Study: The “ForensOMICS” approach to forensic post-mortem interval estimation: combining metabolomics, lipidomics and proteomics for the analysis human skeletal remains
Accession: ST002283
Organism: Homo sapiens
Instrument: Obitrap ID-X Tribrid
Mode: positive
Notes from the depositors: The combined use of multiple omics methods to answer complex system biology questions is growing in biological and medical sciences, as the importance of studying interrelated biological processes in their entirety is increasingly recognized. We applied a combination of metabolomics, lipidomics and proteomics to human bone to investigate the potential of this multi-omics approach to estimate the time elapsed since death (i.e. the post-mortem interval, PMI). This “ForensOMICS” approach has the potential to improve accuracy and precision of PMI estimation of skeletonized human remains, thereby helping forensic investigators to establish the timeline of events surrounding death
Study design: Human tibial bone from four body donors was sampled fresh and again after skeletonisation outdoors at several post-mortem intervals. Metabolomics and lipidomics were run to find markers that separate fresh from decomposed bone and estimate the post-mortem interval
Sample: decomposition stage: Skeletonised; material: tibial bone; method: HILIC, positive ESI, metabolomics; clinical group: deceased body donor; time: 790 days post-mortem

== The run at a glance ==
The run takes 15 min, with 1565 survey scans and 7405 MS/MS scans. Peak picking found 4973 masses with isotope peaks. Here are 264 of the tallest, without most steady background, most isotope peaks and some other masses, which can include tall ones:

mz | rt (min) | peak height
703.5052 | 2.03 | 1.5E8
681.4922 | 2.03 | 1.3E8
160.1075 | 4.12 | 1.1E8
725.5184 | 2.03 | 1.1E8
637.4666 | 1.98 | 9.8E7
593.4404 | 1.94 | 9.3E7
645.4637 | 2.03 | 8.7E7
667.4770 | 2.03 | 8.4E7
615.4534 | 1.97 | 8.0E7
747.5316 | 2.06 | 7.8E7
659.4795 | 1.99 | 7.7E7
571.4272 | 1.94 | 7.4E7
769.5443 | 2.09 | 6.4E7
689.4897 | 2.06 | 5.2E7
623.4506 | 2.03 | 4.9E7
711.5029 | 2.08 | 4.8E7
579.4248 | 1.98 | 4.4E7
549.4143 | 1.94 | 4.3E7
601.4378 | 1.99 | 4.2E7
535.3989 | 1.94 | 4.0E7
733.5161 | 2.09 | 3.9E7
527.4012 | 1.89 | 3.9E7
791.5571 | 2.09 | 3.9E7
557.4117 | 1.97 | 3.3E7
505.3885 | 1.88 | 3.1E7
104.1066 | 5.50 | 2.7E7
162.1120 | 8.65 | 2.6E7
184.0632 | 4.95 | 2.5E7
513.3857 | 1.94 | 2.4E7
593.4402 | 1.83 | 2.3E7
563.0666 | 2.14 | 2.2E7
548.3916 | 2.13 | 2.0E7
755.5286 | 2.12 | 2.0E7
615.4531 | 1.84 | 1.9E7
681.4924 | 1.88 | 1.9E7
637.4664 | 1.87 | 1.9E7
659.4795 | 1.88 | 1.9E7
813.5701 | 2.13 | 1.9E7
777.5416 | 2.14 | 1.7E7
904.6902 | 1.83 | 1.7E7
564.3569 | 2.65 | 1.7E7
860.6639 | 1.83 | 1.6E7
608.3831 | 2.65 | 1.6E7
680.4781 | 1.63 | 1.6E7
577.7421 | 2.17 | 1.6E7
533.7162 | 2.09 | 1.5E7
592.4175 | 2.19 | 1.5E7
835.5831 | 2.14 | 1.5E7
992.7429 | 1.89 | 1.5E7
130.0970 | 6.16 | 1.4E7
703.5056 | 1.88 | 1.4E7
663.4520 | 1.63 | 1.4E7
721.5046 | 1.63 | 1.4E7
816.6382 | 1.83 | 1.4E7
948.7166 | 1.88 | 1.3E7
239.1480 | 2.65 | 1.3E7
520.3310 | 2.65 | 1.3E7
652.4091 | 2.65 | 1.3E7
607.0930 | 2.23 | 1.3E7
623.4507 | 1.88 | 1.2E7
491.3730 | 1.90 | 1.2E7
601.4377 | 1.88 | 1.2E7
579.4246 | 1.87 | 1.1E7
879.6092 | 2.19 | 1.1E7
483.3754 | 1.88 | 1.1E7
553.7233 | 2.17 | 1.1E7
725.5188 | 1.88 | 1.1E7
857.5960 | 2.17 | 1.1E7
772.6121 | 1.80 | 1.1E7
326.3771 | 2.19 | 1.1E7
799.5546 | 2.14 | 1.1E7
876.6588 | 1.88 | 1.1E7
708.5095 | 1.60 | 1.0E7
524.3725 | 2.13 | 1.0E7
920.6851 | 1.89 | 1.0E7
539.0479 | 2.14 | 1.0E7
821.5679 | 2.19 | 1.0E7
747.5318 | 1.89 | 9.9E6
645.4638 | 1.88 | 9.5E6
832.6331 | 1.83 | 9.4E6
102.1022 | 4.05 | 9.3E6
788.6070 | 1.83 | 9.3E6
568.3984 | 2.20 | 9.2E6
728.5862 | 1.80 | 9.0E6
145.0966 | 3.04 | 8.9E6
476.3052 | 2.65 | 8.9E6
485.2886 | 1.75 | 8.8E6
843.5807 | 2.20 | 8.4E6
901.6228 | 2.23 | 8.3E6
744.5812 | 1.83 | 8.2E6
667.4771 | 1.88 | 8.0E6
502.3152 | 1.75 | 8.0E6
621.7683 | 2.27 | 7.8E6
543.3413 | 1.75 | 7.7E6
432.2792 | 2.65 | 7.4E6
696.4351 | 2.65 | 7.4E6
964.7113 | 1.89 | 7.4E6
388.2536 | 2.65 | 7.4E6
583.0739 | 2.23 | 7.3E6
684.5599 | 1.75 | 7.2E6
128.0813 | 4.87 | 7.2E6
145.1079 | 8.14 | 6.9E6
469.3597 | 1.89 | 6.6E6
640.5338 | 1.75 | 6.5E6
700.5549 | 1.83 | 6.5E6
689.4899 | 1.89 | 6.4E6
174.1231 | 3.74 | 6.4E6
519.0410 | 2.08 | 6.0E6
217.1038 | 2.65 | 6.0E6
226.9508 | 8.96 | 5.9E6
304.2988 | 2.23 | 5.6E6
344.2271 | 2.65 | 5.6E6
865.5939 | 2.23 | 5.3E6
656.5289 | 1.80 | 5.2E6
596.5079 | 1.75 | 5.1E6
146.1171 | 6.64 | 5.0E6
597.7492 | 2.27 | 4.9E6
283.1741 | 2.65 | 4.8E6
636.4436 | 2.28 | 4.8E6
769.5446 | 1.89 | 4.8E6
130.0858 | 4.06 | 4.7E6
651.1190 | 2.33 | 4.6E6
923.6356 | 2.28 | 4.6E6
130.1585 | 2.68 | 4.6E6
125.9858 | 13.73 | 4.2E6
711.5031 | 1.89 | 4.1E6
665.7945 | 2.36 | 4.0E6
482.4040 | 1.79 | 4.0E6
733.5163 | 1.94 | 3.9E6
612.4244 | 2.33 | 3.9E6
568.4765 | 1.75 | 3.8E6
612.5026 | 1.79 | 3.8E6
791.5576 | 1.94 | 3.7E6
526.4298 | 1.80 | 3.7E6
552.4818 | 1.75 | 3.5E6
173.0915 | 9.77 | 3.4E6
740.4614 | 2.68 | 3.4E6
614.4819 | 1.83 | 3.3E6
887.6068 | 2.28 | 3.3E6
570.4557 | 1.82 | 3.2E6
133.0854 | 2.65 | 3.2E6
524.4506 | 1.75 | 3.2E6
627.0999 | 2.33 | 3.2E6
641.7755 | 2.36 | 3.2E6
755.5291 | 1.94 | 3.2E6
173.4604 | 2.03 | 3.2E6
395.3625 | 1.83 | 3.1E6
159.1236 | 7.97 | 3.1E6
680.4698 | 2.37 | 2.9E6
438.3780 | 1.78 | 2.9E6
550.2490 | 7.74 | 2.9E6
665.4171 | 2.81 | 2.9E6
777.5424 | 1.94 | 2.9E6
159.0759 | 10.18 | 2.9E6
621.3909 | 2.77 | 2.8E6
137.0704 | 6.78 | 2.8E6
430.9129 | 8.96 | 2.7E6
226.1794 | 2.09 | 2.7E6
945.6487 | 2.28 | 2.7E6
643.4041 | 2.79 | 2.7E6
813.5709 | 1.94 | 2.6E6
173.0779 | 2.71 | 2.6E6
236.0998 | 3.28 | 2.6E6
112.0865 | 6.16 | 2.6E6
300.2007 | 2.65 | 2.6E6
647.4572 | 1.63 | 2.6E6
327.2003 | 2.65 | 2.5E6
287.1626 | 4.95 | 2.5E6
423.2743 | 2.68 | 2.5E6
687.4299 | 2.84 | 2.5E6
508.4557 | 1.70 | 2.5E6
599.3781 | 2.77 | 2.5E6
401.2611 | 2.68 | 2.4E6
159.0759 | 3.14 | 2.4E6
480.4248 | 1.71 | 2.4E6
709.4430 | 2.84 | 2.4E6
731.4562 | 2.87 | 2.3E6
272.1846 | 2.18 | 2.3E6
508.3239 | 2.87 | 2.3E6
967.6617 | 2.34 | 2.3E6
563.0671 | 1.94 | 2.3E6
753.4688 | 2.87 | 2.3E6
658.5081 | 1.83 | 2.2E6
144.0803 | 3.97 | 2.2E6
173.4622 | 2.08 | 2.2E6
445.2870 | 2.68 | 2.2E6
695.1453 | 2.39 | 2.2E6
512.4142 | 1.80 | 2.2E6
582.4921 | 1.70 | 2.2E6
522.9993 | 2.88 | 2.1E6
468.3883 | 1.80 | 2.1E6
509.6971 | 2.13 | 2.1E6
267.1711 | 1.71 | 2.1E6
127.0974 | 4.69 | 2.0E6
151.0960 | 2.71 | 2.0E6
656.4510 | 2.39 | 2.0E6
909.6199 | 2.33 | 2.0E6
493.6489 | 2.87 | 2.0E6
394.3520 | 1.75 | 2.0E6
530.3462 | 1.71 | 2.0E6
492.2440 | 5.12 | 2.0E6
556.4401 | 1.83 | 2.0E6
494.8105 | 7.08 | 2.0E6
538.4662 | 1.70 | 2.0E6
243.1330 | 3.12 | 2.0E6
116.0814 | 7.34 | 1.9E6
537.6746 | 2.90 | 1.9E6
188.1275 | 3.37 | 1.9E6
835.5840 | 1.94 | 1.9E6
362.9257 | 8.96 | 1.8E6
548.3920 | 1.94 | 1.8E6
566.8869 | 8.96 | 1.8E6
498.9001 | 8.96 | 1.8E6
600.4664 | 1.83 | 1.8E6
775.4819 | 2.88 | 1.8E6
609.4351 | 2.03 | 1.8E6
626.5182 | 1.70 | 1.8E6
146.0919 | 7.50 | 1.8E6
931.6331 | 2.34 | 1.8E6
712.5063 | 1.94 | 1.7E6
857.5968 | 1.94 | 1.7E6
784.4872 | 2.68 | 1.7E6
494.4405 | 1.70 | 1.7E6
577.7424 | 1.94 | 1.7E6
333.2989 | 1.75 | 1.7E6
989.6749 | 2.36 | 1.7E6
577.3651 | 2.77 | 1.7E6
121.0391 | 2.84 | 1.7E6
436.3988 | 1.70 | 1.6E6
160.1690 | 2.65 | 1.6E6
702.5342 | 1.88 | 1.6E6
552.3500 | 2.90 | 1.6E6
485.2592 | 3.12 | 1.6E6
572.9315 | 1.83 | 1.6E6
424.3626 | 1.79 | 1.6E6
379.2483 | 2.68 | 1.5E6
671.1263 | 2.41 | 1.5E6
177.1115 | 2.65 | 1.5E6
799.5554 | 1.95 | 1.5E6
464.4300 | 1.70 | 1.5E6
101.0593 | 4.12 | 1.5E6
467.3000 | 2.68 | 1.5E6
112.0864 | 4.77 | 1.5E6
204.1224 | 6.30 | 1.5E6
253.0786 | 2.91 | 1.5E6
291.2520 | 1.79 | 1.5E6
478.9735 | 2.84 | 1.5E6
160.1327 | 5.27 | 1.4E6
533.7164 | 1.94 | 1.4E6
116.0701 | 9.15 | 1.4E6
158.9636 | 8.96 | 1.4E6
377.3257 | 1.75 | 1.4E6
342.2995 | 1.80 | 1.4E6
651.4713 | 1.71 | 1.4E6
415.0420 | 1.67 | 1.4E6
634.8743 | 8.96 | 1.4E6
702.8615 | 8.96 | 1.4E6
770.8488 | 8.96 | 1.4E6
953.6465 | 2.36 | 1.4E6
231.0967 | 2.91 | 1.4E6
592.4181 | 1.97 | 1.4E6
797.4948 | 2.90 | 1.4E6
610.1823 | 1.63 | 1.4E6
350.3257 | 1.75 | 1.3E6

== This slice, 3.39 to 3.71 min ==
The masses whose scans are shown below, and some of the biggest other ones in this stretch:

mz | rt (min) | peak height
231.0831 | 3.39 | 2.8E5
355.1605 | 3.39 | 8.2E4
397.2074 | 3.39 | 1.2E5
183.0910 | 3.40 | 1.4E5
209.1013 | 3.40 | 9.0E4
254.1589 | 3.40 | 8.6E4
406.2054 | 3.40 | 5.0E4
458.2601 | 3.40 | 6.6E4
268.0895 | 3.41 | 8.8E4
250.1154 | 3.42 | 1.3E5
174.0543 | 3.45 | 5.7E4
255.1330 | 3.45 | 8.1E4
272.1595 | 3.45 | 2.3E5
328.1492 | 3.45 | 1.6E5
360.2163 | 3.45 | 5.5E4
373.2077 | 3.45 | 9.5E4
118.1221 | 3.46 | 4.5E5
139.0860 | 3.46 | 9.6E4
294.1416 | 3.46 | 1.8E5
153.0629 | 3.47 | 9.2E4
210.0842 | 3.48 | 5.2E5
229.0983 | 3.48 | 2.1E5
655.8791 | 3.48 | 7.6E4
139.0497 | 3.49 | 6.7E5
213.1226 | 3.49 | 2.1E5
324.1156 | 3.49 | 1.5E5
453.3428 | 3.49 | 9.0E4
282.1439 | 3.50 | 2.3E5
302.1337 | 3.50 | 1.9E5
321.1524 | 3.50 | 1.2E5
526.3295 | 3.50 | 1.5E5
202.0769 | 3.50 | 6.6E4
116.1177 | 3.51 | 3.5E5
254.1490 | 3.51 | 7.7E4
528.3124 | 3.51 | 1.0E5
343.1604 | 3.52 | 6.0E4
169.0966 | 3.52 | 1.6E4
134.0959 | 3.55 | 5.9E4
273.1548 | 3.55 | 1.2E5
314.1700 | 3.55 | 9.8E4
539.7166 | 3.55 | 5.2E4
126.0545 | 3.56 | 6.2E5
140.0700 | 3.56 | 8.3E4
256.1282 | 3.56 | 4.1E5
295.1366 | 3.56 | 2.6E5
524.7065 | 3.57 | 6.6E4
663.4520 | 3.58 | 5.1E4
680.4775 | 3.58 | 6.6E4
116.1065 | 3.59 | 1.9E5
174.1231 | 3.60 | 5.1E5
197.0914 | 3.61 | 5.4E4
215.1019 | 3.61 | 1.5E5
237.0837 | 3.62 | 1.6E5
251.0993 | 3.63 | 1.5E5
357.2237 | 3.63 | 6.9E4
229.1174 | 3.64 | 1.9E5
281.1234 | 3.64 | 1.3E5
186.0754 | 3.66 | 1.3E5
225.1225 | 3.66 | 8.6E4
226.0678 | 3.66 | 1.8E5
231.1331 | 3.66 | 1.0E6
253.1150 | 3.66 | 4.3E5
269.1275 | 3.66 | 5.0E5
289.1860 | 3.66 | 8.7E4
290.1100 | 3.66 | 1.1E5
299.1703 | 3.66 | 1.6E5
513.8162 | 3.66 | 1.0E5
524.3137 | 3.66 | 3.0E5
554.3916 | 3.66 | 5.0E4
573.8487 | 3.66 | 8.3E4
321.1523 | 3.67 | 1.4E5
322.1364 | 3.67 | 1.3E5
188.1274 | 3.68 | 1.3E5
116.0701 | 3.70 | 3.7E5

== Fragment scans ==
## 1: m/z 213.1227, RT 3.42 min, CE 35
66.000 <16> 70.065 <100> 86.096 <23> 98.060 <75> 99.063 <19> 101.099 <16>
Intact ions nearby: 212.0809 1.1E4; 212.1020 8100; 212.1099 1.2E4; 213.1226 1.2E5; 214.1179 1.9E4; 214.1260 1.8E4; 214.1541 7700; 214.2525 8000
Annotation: Ion C10H17N2O3+, likely [M+H]+ of C10H16N2O3; structure open. (p = 0.95).
Annotated peaks:
- 70.065 = C4H8N+
- 86.096 = C5H12N+
- 98.060 = C5H8NO+
Chance of each structure for C10H16N2O3 [M+H]+:
- 0.23 2-(morpholine-4-carbonyl)pyrrolidine-1-carbaldehyde, O=CN1CCCC1C(=O)N1CCOCC1
- 0.05 Pro-Pro, O=C(O)C1CCCN1C(=O)C1CCCN1
- 0.72 not listed

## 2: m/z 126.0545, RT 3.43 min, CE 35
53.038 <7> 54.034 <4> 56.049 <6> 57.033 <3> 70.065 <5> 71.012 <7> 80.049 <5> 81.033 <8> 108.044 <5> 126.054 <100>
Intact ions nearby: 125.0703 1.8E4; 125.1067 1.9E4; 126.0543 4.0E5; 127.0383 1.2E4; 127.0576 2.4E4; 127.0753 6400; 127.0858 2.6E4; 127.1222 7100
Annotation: Composition C6H8NO2+; not identified further. (p = 1.00).
Annotated peaks:
- 53.038 = C4H5+ loss of C2H3NO2
- 54.034 = C3H4N+ loss of C3H4O2
- 56.049 = C3H6N+ loss of C3H2O2
- 57.033 = C3H5O+ loss of C3H3NO
- 70.065 = C4H8N+ loss of C2O2
- 71.012 = C3H3O2+ loss of C3H5N
- 80.049 = C5H6N+ loss of CH2O2
- 81.033 = C5H5O+ loss of CH3NO
- 108.044 = C6H6NO+ loss of H2O
- 126.054 = C6H8NO2+ precursor

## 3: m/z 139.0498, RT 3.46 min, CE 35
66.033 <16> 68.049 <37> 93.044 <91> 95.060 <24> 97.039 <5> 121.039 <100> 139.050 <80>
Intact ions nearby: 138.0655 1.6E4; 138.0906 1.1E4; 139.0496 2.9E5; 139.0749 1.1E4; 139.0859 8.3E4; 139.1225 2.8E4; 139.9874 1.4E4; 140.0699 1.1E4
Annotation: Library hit: Urocanic acid; C6H6N2O2; [M+H]+; O=C(O)C=Cc1cnc[nH]1. Regioisomers cannot be ruled out by MS2.
Annotated peaks:
- 66.033 = C4H4N+ loss of C2H3NO2
- 68.049 = C4H6N+ loss of C2HNO2
- 93.044 = C5H5N2+ loss of CH2O2
- 95.060 = C5H7N2+ loss of CO2
- 97.039 = C4H5N2O+ loss of C2H2O
- 121.039 = C6H5N2O+ loss of H2O
- 139.050 = C6H7N2O2+ precursor

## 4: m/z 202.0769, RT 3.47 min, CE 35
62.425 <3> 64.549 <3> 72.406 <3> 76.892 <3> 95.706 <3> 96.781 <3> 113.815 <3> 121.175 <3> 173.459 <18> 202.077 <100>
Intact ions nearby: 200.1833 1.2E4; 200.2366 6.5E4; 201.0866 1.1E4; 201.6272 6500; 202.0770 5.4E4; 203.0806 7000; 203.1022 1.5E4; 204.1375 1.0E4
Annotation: Likely inorganic or metal-containing ion. This scan alone may not settle the call. (p = 0.78)

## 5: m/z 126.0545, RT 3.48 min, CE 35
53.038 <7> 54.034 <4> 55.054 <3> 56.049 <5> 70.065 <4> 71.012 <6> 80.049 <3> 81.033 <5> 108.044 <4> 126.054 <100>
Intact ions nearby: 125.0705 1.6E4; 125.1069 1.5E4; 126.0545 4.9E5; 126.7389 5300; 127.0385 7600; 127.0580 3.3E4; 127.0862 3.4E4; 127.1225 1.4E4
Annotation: Composition C6H8NO2+; not identified further. (p = 1.00).
Annotated peaks:
- 53.038 = C4H5+ loss of C2H3NO2
- 54.034 = C3H4N+ loss of C3H4O2
- 55.054 = C4H7+ loss of C2HNO2
- 56.049 = C3H6N+ loss of C3H2O2
- 70.065 = C4H8N+ loss of C2O2
- 71.012 = C3H3O2+ loss of C3H5N
- 80.049 = C5H6N+ loss of CH2O2
- 81.033 = C5H5O+ loss of CH3NO
- 108.044 = C6H6NO+ loss of H2O
- 126.054 = C6H8NO2+ precursor

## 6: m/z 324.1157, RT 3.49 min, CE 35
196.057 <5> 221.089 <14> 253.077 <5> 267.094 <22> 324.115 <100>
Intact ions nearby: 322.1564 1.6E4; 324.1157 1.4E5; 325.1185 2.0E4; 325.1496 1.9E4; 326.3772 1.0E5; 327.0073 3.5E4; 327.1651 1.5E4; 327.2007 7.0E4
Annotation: Ion C12H19N3NaO6+, likely [M+Na]+ of C12H19N3O6; structure open. (p = 0.99).
Annotated peaks:
- 196.057 = C7H11NNaO4+
- 221.089 = C9H14N2NaO3+
- 253.077 = C9H14N2NaO5+ loss of C3H5NO
- 267.094 = C10H16N2NaO5+ loss of C2H3NO
- 324.115 = C12H19N3NaO6+ precursor
Chance of each structure for C12H19N3O6 [M+Na]+:
- 0.10 CC(=O)N1CC(O)CC1C(=O)NC(C)C(=O)NCC(=O)O (in silico)
- 0.90 not listed

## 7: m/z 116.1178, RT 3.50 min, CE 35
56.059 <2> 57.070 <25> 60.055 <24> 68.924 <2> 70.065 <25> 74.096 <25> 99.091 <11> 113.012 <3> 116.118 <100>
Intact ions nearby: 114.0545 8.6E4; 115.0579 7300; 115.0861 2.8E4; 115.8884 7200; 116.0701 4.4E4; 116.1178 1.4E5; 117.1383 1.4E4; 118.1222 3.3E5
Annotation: Ion C5H14N3+, likely [M+H]+ of C5H13N3; structure open. (p = 0.99). Class: Organonitrogen compounds.
Annotated peaks:
- 57.070 = C4H9+ loss of CH5N3
- 70.065 = C4H8N+ loss of CH6N2
- 74.096 = C4H12N+ loss of CH2N2
- 99.091 = C5H11N2+ loss of NH3
- 116.118 = C5H14N3+ precursor
Chance of each structure for C5H13N3 [M+H]+:
- 0.22 2-butylguanidine, CCCCN=C(N)N
- 0.78 not listed

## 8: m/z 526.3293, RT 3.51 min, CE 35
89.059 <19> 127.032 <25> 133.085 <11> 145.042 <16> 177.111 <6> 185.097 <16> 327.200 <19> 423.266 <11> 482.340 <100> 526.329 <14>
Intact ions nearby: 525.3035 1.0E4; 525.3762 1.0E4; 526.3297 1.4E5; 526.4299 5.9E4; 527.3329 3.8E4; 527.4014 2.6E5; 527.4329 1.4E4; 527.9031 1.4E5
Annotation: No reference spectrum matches. Formula: undetermined. Precursor loses CO2 to 482.340.

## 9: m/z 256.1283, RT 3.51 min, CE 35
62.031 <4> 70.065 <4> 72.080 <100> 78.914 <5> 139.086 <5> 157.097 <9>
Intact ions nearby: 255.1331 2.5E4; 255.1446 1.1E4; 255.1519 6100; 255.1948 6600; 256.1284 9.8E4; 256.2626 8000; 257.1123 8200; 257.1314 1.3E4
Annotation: Composition C11H18N3O4+; not identified further. (p = 0.99).
Annotated peaks:
- 70.065 = C4H8N+
- 72.080 = C4H10N+
- 139.086 = C7H11N2O+
- 157.097 = C7H13N2O2+ loss of C4H5NO2

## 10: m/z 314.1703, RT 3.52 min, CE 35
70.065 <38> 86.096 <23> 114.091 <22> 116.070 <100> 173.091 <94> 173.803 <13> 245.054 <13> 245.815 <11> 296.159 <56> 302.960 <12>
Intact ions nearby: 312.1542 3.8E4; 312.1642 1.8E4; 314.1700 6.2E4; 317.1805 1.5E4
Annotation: Ion C14H24N3O5+, likely [M+H]+ of C14H23N3O5; structure open. (p = 0.99). Class: Polypeptides.
Annotated peaks:
- 70.065 = C4H8N+
- 86.096 = C5H12N+
- 114.091 = C6H12NO+
- 116.070 = C5H10NO2+
- 173.091 = C7H13N2O3+
- 296.159 = C14H22N3O4+ loss of H2O
Chance of each structure for C14H23N3O5 [M+H]+:
- 0.09 CC(C)CC(NC=O)C(=O)NCC(=O)N1CCCC1C(=O)O (in silico)
- 0.05 CCC(C)C(NC=O)C(=O)NCC(=O)N1CCCC1C(=O)O (in silico)
- 0.86 not listed

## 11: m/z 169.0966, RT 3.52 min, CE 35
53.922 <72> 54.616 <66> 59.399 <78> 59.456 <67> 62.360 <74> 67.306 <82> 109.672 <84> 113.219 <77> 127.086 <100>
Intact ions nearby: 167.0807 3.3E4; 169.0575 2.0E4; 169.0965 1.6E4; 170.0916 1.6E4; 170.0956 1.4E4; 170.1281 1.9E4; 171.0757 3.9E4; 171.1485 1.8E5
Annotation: Composition C8H13N2O2+; not identified further. This scan alone may not settle the call. Some main peaks are unassigned, so the spectrum may be mixed. The spectrum may be mixed.

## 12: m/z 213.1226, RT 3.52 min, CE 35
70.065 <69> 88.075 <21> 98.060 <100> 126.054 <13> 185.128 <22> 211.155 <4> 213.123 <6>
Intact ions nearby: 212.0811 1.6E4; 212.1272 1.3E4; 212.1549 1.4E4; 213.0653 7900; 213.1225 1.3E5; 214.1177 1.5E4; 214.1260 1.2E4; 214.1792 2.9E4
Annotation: Ion C10H17N2O3+, likely [M+H]+ of C10H16N2O3; structure open. (p = 0.97).
Annotated peaks:
- 70.065 = C4H8N+
- 88.075 = C4H10NO+
- 98.060 = C5H8NO+
- 126.054 = C6H8NO2+ loss of C4H9NO
- 185.128 = C9H17N2O2+ loss of CO
- 213.123 = C10H17N2O3+ precursor
Chance of each structure for C10H16N2O3 [M+H]+:
- 0.31 2-(morpholine-4-carbonyl)pyrrolidine-1-carbaldehyde, O=CN1CCCC1C(=O)N1CCOCC1
- 0.69 not listed

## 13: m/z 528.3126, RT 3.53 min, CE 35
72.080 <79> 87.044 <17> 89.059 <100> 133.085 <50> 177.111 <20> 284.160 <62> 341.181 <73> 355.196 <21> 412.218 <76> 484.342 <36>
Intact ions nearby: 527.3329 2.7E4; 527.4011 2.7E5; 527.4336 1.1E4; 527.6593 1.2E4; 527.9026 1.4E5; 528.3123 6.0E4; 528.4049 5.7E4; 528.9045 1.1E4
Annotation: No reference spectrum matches. Formula: undetermined. The spectrum may be mixed.

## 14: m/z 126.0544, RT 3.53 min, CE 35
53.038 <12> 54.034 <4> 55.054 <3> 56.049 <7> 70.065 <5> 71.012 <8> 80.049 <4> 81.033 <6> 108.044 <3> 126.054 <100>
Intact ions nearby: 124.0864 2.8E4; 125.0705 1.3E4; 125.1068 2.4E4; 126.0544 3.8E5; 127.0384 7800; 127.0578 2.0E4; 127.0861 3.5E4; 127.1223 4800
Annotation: Composition C6H8NO2+; not identified further. (p = 1.00).
Annotated peaks:
- 53.038 = C4H5+ loss of C2H3NO2
- 54.034 = C3H4N+ loss of C3H4O2
- 55.054 = C4H7+ loss of C2HNO2
- 56.049 = C3H6N+ loss of C3H2O2
- 70.065 = C4H8N+ loss of C2O2
- 71.012 = C3H3O2+ loss of C3H5N
- 80.049 = C5H6N+ loss of CH2O2
- 81.033 = C5H5O+ loss of CH3NO
- 108.044 = C6H6NO+ loss of H2O
- 126.054 = C6H8NO2+ precursor

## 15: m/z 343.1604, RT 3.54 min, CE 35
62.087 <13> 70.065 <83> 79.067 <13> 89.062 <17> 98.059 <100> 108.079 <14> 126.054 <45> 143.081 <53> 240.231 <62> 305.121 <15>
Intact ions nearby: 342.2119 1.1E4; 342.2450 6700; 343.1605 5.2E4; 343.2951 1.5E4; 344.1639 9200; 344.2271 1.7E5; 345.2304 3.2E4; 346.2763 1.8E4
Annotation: Tentative composition C14H23N4O6+. This ion alone may not settle the call. (p = 0.65).
Annotated peaks:
- 70.065 = C4H8N+
- 98.059 = C5H8NO+
- 126.054 = C6H8NO2+
- 143.081 = C6H11N2O2+

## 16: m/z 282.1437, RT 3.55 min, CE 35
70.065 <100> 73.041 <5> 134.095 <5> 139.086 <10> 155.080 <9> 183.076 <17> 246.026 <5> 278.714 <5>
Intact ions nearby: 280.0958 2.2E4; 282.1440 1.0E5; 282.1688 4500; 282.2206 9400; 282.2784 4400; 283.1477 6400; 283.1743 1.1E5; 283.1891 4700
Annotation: Tentative composition C13H20N3O4+. (p = 0.78).
Annotated peaks:
- 70.065 = C4H8N+
- 134.095 = C9H12N+
- 139.086 = C7H11N2O+
- 155.080 = C7H11N2O2+
- 183.076 = C8H11N2O3+ loss of C5H9NO

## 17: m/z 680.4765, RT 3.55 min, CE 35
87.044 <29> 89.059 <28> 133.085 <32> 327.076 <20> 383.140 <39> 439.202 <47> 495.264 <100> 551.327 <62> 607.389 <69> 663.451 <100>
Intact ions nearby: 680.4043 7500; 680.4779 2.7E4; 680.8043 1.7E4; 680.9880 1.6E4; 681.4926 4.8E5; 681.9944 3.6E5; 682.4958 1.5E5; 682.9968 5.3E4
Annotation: [M+NH4]+ of C42H63O4P; best candidate, uncertain: Tris(2,4-di-tert-butylphenyl)phosphate, CC(C)(C)c1ccc(OP(=O)(Oc2ccc(C(C)(C)C)cc2C(C)(C)C)Oc2ccc(C(C)(C)C)cc2C(C)(C)C)c(C(C)(C)C)c1. (p = 0.69) The spectrum may be mixed.
Annotated peaks:
- 327.076 = C18H16O4P+
- 383.140 = C22H24O4P+
- 495.264 = C30H40O4P+
- 551.327 = C34H48O4P+
- 607.389 = C38H56O4P+ loss of C4H11N
- 663.451 = C42H64O4P+ loss of NH3
Chance of each structure for C42H63O4P [M+NH4]+:
- 0.69 Tris(2,4-di-tert-butylphenyl)phosphate, CC(C)(C)c1ccc(OP(=O)(Oc2ccc(C(C)(C)C)cc2C(C)(C)C)Oc2ccc(C(C)(C)C)cc2C(C)(C)C)c(C(C)(C)C)c1
- 0.04 tris(3,5-ditert-butylphenyl) phosphate, CC(C)(C)c1cc(OP(=O)(Oc2cc(C(C)(C)C)cc(C(C)(C)C)c2)Oc2cc(C(C)(C)C)cc(C(C)(C)C)c2)cc(C(C)(C)C)c1
- 0.27 not listed

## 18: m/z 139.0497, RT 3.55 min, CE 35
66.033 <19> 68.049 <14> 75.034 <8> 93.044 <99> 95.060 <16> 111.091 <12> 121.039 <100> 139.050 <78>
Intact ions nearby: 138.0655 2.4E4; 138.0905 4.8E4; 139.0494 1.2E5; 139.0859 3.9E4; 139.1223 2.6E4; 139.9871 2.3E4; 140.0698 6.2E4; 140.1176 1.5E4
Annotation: Neutral formula C6H6N2O2 ([M+H]+); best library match Urocanic acid, SMILES O=C(O)C=Cc1cnc[nH]1. Regioisomers cannot be ruled out by MS2.
Annotated peaks:
- 66.033 = C4H4N+ loss of C2H3NO2
- 68.049 = C4H6N+ loss of C2HNO2
- 93.044 = C5H5N2+ loss of CH2O2
- 95.060 = C5H7N2+ loss of CO2
- 121.039 = C6H5N2O+ loss of H2O
- 139.050 = C6H7N2O2+ precursor

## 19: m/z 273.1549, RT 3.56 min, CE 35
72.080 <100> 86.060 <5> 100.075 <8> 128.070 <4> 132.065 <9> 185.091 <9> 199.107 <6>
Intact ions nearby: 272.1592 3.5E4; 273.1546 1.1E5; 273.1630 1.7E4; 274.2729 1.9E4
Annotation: Ion C11H21N4O4+, likely [M+H]+ of C11H20N4O4; structure open. (p = 0.80).
Annotated peaks:
- 72.080 = C4H10N+
- 86.060 = C4H8NO+
- 100.075 = C5H10NO+
- 128.070 = C6H10NO2+
- 132.065 = C5H10NO3+
- 185.091 = C8H13N2O3+ loss of C3H8N2O
- 199.107 = C9H15N2O3+ loss of C2H6N2O
Chance of each structure for C11H20N4O4 [M+H]+:
- 0.13 CC(NC(=O)C(NC=O)C(C)C)C(=O)NCC(N)=O (in silico)
- 0.87 not listed

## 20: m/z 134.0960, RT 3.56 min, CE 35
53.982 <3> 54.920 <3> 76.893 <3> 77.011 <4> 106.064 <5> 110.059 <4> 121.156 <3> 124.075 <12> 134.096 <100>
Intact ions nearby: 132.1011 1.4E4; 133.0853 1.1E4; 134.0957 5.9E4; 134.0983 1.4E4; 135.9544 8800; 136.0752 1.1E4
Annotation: Tentative composition C9H12N+.

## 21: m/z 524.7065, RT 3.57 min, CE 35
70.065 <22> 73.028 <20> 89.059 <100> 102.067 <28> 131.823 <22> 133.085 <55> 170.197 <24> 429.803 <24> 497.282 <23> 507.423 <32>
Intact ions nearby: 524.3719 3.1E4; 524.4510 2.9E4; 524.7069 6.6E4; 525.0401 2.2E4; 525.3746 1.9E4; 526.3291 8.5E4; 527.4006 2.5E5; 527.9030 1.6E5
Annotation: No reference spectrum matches. Formula: undetermined. The spectrum may be mixed.

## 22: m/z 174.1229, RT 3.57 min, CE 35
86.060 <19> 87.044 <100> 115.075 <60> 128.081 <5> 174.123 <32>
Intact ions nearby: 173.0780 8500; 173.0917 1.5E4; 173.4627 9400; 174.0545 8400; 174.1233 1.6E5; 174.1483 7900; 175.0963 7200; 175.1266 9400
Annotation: Ion C7H16N3O2+, likely [M+H]+ of C7H15N3O2; structure open. (p = 0.97). Class: Carboxylic acids and derivatives.
Annotated peaks:
- 86.060 = C4H8NO+ loss of C3H8N2O
- 87.044 = C4H7O2+ loss of C3H9N3
- 115.075 = C6H11O2+ loss of CH5N3
- 128.081 = C5H10N3O+ loss of C2H6O
- 174.123 = C7H16N3O2+ precursor
Chance of each structure for C7H15N3O2 [M+H]+:
- 0.17 ethyl 4-(diaminomethylideneamino)butanoate, CCOC(=O)CCCNC(=N)N (in silico)
- 0.83 not listed

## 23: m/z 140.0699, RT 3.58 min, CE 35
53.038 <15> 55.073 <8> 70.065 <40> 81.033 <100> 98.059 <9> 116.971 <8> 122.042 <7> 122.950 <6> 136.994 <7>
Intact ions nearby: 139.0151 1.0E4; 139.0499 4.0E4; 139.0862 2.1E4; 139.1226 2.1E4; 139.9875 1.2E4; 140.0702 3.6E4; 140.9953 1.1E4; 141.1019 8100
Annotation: Ion C7H10NO2+, likely [M+H]+ of C7H9NO2; structure open. (p = 0.84).
Annotated peaks:
- 53.038 = C4H5+ loss of C3H5NO2
- 70.065 = C4H8N+ loss of C3H2O2
- 81.033 = C5H5O+ loss of C2H5NO
- 98.059 = C5H8NO+ loss of C2H2O
Chance of each structure for C7H9NO2 [M+H]+:
- 0.31 N-(furan-2-ylmethyl)acetamide, CC(=O)NCc1ccco1
- 0.69 not listed

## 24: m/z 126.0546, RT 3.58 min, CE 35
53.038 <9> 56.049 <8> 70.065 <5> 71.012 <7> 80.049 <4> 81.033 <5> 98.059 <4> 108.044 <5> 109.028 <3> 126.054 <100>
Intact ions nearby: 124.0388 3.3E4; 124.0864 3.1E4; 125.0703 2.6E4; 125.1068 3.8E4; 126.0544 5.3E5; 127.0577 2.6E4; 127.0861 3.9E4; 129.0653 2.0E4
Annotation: Composition C6H8NO2+; not identified further. May be an in-source fragment. (p = 1.00).
Annotated peaks:
- 53.038 = C4H5+ loss of C2H3NO2
- 56.049 = C3H6N+ loss of C3H2O2
- 70.065 = C4H8N+ loss of C2O2
- 71.012 = C3H3O2+ loss of C3H5N
- 80.049 = C5H6N+ loss of CH2O2
- 81.033 = C5H5O+ loss of CH3NO
- 98.059 = C5H8NO+ loss of CO
- 108.044 = C6H6NO+ loss of H2O
- 109.028 = C6H5O2+ loss of NH3
- 126.054 = C6H8NO2+ precursor

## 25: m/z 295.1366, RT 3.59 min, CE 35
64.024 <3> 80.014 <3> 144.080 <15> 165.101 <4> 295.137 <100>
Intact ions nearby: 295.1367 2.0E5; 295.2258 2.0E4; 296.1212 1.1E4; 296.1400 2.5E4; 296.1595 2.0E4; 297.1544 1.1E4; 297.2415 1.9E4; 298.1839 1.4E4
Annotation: Elutes with scan 19, and the two masses fit one molecule, C11H20N4O4, as [M+H]+ there and [M+Na]+ here. That would make the ion C11H20N4NaO4+.
Annotated peaks:
- 144.080 = C10H10N+
- 165.101 = C9H13N2O+
- 295.137 = C11H20N4NaO4+ precursor

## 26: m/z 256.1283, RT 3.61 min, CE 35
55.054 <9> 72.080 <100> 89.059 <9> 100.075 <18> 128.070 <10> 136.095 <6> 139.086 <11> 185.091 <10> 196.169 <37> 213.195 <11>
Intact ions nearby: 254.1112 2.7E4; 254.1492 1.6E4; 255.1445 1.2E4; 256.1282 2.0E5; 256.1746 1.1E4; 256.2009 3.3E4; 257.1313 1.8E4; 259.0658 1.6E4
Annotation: Composition C11H18N3O4+; not identified further. (p = 0.99).
Annotated peaks:
- 55.054 = C4H7+
- 72.080 = C4H10N+
- 89.059 = C4H9O2+
- 100.075 = C5H10NO+
- 128.070 = C6H10NO2+
- 139.086 = C7H11N2O+
- 185.091 = C8H13N2O3+ loss of C3H5NO

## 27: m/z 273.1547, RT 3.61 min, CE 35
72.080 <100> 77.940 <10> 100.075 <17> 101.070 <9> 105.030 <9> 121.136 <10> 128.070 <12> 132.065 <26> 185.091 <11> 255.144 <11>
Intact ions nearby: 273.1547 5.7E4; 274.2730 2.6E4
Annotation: Ion C11H21N4O4+, likely [M+H]+ of C11H20N4O4; structure open. (p = 0.77).
Annotated peaks:
- 72.080 = C4H10N+
- 100.075 = C5H10NO+
- 101.070 = C4H9N2O+
- 128.070 = C6H10NO2+
- 132.065 = C5H10NO3+
- 185.091 = C8H13N2O3+ loss of C3H8N2O
- 255.144 = C11H19N4O3+ loss of H2O
Chance of each structure for C11H20N4O4 [M+H]+:
- 0.13 CC(NC(=O)C(NC=O)C(C)C)C(=O)NCC(N)=O (in silico)
- 0.87 not listed

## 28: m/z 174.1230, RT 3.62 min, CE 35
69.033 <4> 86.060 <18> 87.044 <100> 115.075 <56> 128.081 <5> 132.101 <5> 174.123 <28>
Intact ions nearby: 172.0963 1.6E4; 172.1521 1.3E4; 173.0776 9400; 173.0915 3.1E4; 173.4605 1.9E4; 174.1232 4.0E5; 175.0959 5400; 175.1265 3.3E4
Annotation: Ion C7H16N3O2+, likely [M+H]+ of C7H15N3O2; structure open. (p = 0.99).
Annotated peaks:
- 69.033 = C4H5O+
- 86.060 = C4H8NO+ loss of C3H8N2O
- 87.044 = C4H7O2+ loss of C3H9N3
- 115.075 = C6H11O2+ loss of CH5N3
- 128.081 = C5H10N3O+ loss of C2H6O
- 132.101 = C6H14NO2+ loss of CH2N2
- 174.123 = C7H16N3O2+ precursor
Chance of each structure for C7H15N3O2 [M+H]+:
- 0.17 ethyl 4-(diaminomethylideneamino)butanoate, CCOC(=O)CCCNC(=N)N (in silico)
- 0.83 not listed

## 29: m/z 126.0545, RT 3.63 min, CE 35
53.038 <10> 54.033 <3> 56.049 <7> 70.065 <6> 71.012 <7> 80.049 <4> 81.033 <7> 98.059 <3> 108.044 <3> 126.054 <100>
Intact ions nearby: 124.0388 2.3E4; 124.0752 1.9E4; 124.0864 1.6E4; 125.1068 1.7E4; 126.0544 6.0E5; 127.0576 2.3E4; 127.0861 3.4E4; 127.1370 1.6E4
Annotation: Composition C6H8NO2+; not identified further. (p = 1.00).
Annotated peaks:
- 53.038 = C4H5+ loss of C2H3NO2
- 54.033 = C3H4N+ loss of C3H4O2
- 56.049 = C3H6N+ loss of C3H2O2
- 70.065 = C4H8N+ loss of C2O2
- 71.012 = C3H3O2+ loss of C3H5N
- 80.049 = C5H6N+ loss of CH2O2
- 81.033 = C5H5O+ loss of CH3NO
- 98.059 = C5H8NO+ loss of CO
- 108.044 = C6H6NO+ loss of H2O
- 126.054 = C6H8NO2+ precursor

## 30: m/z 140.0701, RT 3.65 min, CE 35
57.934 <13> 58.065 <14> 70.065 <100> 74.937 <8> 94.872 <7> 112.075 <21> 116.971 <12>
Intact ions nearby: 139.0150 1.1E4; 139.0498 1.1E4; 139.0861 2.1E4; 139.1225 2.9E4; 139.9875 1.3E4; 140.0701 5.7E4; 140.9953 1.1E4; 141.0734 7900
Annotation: Composition C7H10NO2+; not identified further. (p = 1.00).
Annotated peaks:
- 58.065 = C3H8N+ loss of C4H2O2
- 70.065 = C4H8N+ loss of C3H2O2
- 112.075 = C6H10NO+ loss of CO

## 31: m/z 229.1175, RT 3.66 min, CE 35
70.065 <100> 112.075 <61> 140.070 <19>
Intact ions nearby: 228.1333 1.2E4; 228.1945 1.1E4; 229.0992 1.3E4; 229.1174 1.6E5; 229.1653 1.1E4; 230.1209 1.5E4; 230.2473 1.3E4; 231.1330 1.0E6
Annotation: Ion C10H17N2O4+, likely [M+H]+ of C10H16N2O4; structure open. (p = 1.00).
Annotated peaks:
- 70.065 = C4H8N+
- 112.075 = C6H10NO+
- 140.070 = C7H10NO2+ loss of C3H7NO2
Chance of each structure for C10H16N2O4 [M+H]+:
- 0.11 CC(=O)N1CCCC1C(=O)NC(C)C(=O)O (in silico)
- 0.89 not listed

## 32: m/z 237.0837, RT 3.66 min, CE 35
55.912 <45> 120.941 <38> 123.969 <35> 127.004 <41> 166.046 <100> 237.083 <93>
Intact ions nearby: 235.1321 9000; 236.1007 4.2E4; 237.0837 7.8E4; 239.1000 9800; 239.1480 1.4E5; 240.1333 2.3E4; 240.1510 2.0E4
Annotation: Tentative composition C9H14N2NaO4+. This scan alone may not settle the call.

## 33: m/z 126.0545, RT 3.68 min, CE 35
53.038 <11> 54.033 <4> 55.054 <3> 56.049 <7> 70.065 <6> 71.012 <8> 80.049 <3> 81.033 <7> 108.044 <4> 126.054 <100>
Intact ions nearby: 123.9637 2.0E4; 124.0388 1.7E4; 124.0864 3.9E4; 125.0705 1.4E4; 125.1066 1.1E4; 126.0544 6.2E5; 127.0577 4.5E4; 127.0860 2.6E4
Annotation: Composition C6H8NO2+; not identified further. (p = 1.00).
Annotated peaks:
- 53.038 = C4H5+ loss of C2H3NO2
- 54.033 = C3H4N+ loss of C3H4O2
- 55.054 = C4H7+ loss of C2HNO2
- 56.049 = C3H6N+ loss of C3H2O2
- 70.065 = C4H8N+ loss of C2O2
- 71.012 = C3H3O2+ loss of C3H5N
- 80.049 = C5H6N+ loss of CH2O2
- 81.033 = C5H5O+ loss of CH3NO
- 108.044 = C6H6NO+ loss of H2O
- 126.054 = C6H8NO2+ precursor

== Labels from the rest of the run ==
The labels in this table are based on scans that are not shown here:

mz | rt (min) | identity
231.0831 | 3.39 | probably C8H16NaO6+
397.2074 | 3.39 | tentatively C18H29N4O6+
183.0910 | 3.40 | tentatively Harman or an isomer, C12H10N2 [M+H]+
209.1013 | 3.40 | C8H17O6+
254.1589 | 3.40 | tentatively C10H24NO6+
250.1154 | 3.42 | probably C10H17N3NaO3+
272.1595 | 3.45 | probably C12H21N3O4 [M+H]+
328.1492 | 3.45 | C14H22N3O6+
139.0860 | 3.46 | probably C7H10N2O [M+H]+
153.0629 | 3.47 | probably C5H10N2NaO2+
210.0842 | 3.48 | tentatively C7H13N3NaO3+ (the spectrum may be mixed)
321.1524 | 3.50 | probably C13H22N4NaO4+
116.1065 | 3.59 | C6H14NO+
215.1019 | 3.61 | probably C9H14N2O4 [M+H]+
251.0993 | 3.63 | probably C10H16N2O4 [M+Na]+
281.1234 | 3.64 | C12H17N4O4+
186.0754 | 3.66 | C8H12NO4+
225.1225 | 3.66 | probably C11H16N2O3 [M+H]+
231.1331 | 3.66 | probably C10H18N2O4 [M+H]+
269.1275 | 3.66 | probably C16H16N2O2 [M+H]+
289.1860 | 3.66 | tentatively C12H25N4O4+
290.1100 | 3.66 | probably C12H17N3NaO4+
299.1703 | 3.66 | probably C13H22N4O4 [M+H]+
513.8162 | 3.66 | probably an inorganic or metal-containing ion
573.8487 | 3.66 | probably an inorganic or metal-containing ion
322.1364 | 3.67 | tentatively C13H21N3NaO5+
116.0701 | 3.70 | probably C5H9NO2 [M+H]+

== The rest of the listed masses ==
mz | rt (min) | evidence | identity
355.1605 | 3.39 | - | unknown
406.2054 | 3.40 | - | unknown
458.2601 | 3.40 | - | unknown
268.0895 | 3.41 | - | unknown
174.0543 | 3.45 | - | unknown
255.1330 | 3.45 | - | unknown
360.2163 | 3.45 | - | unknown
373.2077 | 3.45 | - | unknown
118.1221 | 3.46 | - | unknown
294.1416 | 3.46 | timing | probably [M+Na]+ of the molecule that gives 272.1595 (C12H21N3O4)
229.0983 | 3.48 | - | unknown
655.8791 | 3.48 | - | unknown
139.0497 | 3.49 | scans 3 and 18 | putatively Urocanic acid, C6H6N2O2 [M+H]+
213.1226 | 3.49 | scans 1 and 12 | probably C10H16N2O3 [M+H]+
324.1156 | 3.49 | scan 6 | probably C12H19N3O6 [M+Na]+
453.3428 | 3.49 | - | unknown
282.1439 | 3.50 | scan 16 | tentatively C13H20N3O4+
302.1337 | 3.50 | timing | probably [M+H]+ of the molecule that gives 324.1156 (C12H19N3O6)
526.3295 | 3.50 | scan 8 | unknown
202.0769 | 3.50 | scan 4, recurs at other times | probably an inorganic or metal-containing ion (perhaps background, or a peak's tail)
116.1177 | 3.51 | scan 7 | probably C5H13N3 [M+H]+
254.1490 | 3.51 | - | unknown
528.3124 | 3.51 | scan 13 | unknown
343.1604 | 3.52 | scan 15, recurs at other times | tentatively C14H23N4O6+ (perhaps background, or a peak's tail)
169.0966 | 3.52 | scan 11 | probably C8H13N2O2+ (the spectrum may be mixed)
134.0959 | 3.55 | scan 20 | tentatively C9H12N+
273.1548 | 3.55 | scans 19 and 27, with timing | probably [M+H]+ of the molecule that gives 295.1366 (C11H20N4O4)
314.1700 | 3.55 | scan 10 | probably C14H23N3O5 [M+H]+
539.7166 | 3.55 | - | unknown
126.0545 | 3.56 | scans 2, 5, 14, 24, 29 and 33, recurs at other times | C6H8NO2+ (perhaps background, or a peak's tail)
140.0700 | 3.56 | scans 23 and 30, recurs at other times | probably C7H9NO2 [M+H]+ (perhaps background, or a peak's tail)
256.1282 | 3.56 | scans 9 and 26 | C11H18N3O4+
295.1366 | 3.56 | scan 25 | probably C11H20N4O4 [M+Na]+
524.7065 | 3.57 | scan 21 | unknown
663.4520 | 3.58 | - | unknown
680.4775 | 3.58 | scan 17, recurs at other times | tentatively Tris(2,4-di-tert-butylphenyl)phosphate, C42H63O4P [M+NH4]+ (the spectrum may be mixed), usually a lab contaminant (perhaps background, or a peak's tail)
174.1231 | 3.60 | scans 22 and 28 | probably C7H15N3O2 [M+H]+
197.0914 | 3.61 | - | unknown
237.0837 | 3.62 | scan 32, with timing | probably [M+Na]+ of the molecule that gives 215.1019 (C9H14N2O4)
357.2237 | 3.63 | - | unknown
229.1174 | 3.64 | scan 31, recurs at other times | probably C10H16N2O4 [M+H]+ (perhaps background, or a peak's tail)
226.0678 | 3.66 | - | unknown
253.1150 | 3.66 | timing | probably [M+Na]+ of the molecule that gives 231.1331 (C10H18N2O4)
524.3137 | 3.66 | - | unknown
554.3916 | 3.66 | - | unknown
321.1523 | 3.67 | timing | probably [M+Na]+ of the molecule that gives 299.1703 (C13H22N4O4)
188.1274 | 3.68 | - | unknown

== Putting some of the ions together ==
- At 3.45 min, 2 masses probably come from one molecule, C12H21N3O4: 272.1595 [M+H]+ and 294.1416 [M+Na]+.
- At 3.49 min, 2 masses probably come from one molecule, C12H19N3O6: 324.1156 [M+Na]+ and 302.1337 [M+H]+.
- At 3.56 min, 2 masses probably come from one molecule, C11H20N4O4: 295.1366 [M+Na]+ and 273.1548 [M+H]+.
- At 3.61 min, 2 masses probably come from one molecule, C9H14N2O4: 215.1019 [M+H]+ and 237.0837 [M+Na]+.
- At 3.66 min, 2 masses probably come from one molecule, C10H18N2O4: 231.1331 [M+H]+ and 253.1150 [M+Na]+.
- At 3.66 min, 2 masses probably come from one molecule, C13H22N4O4: 299.1703 [M+H]+ and 321.1523 [M+Na]+.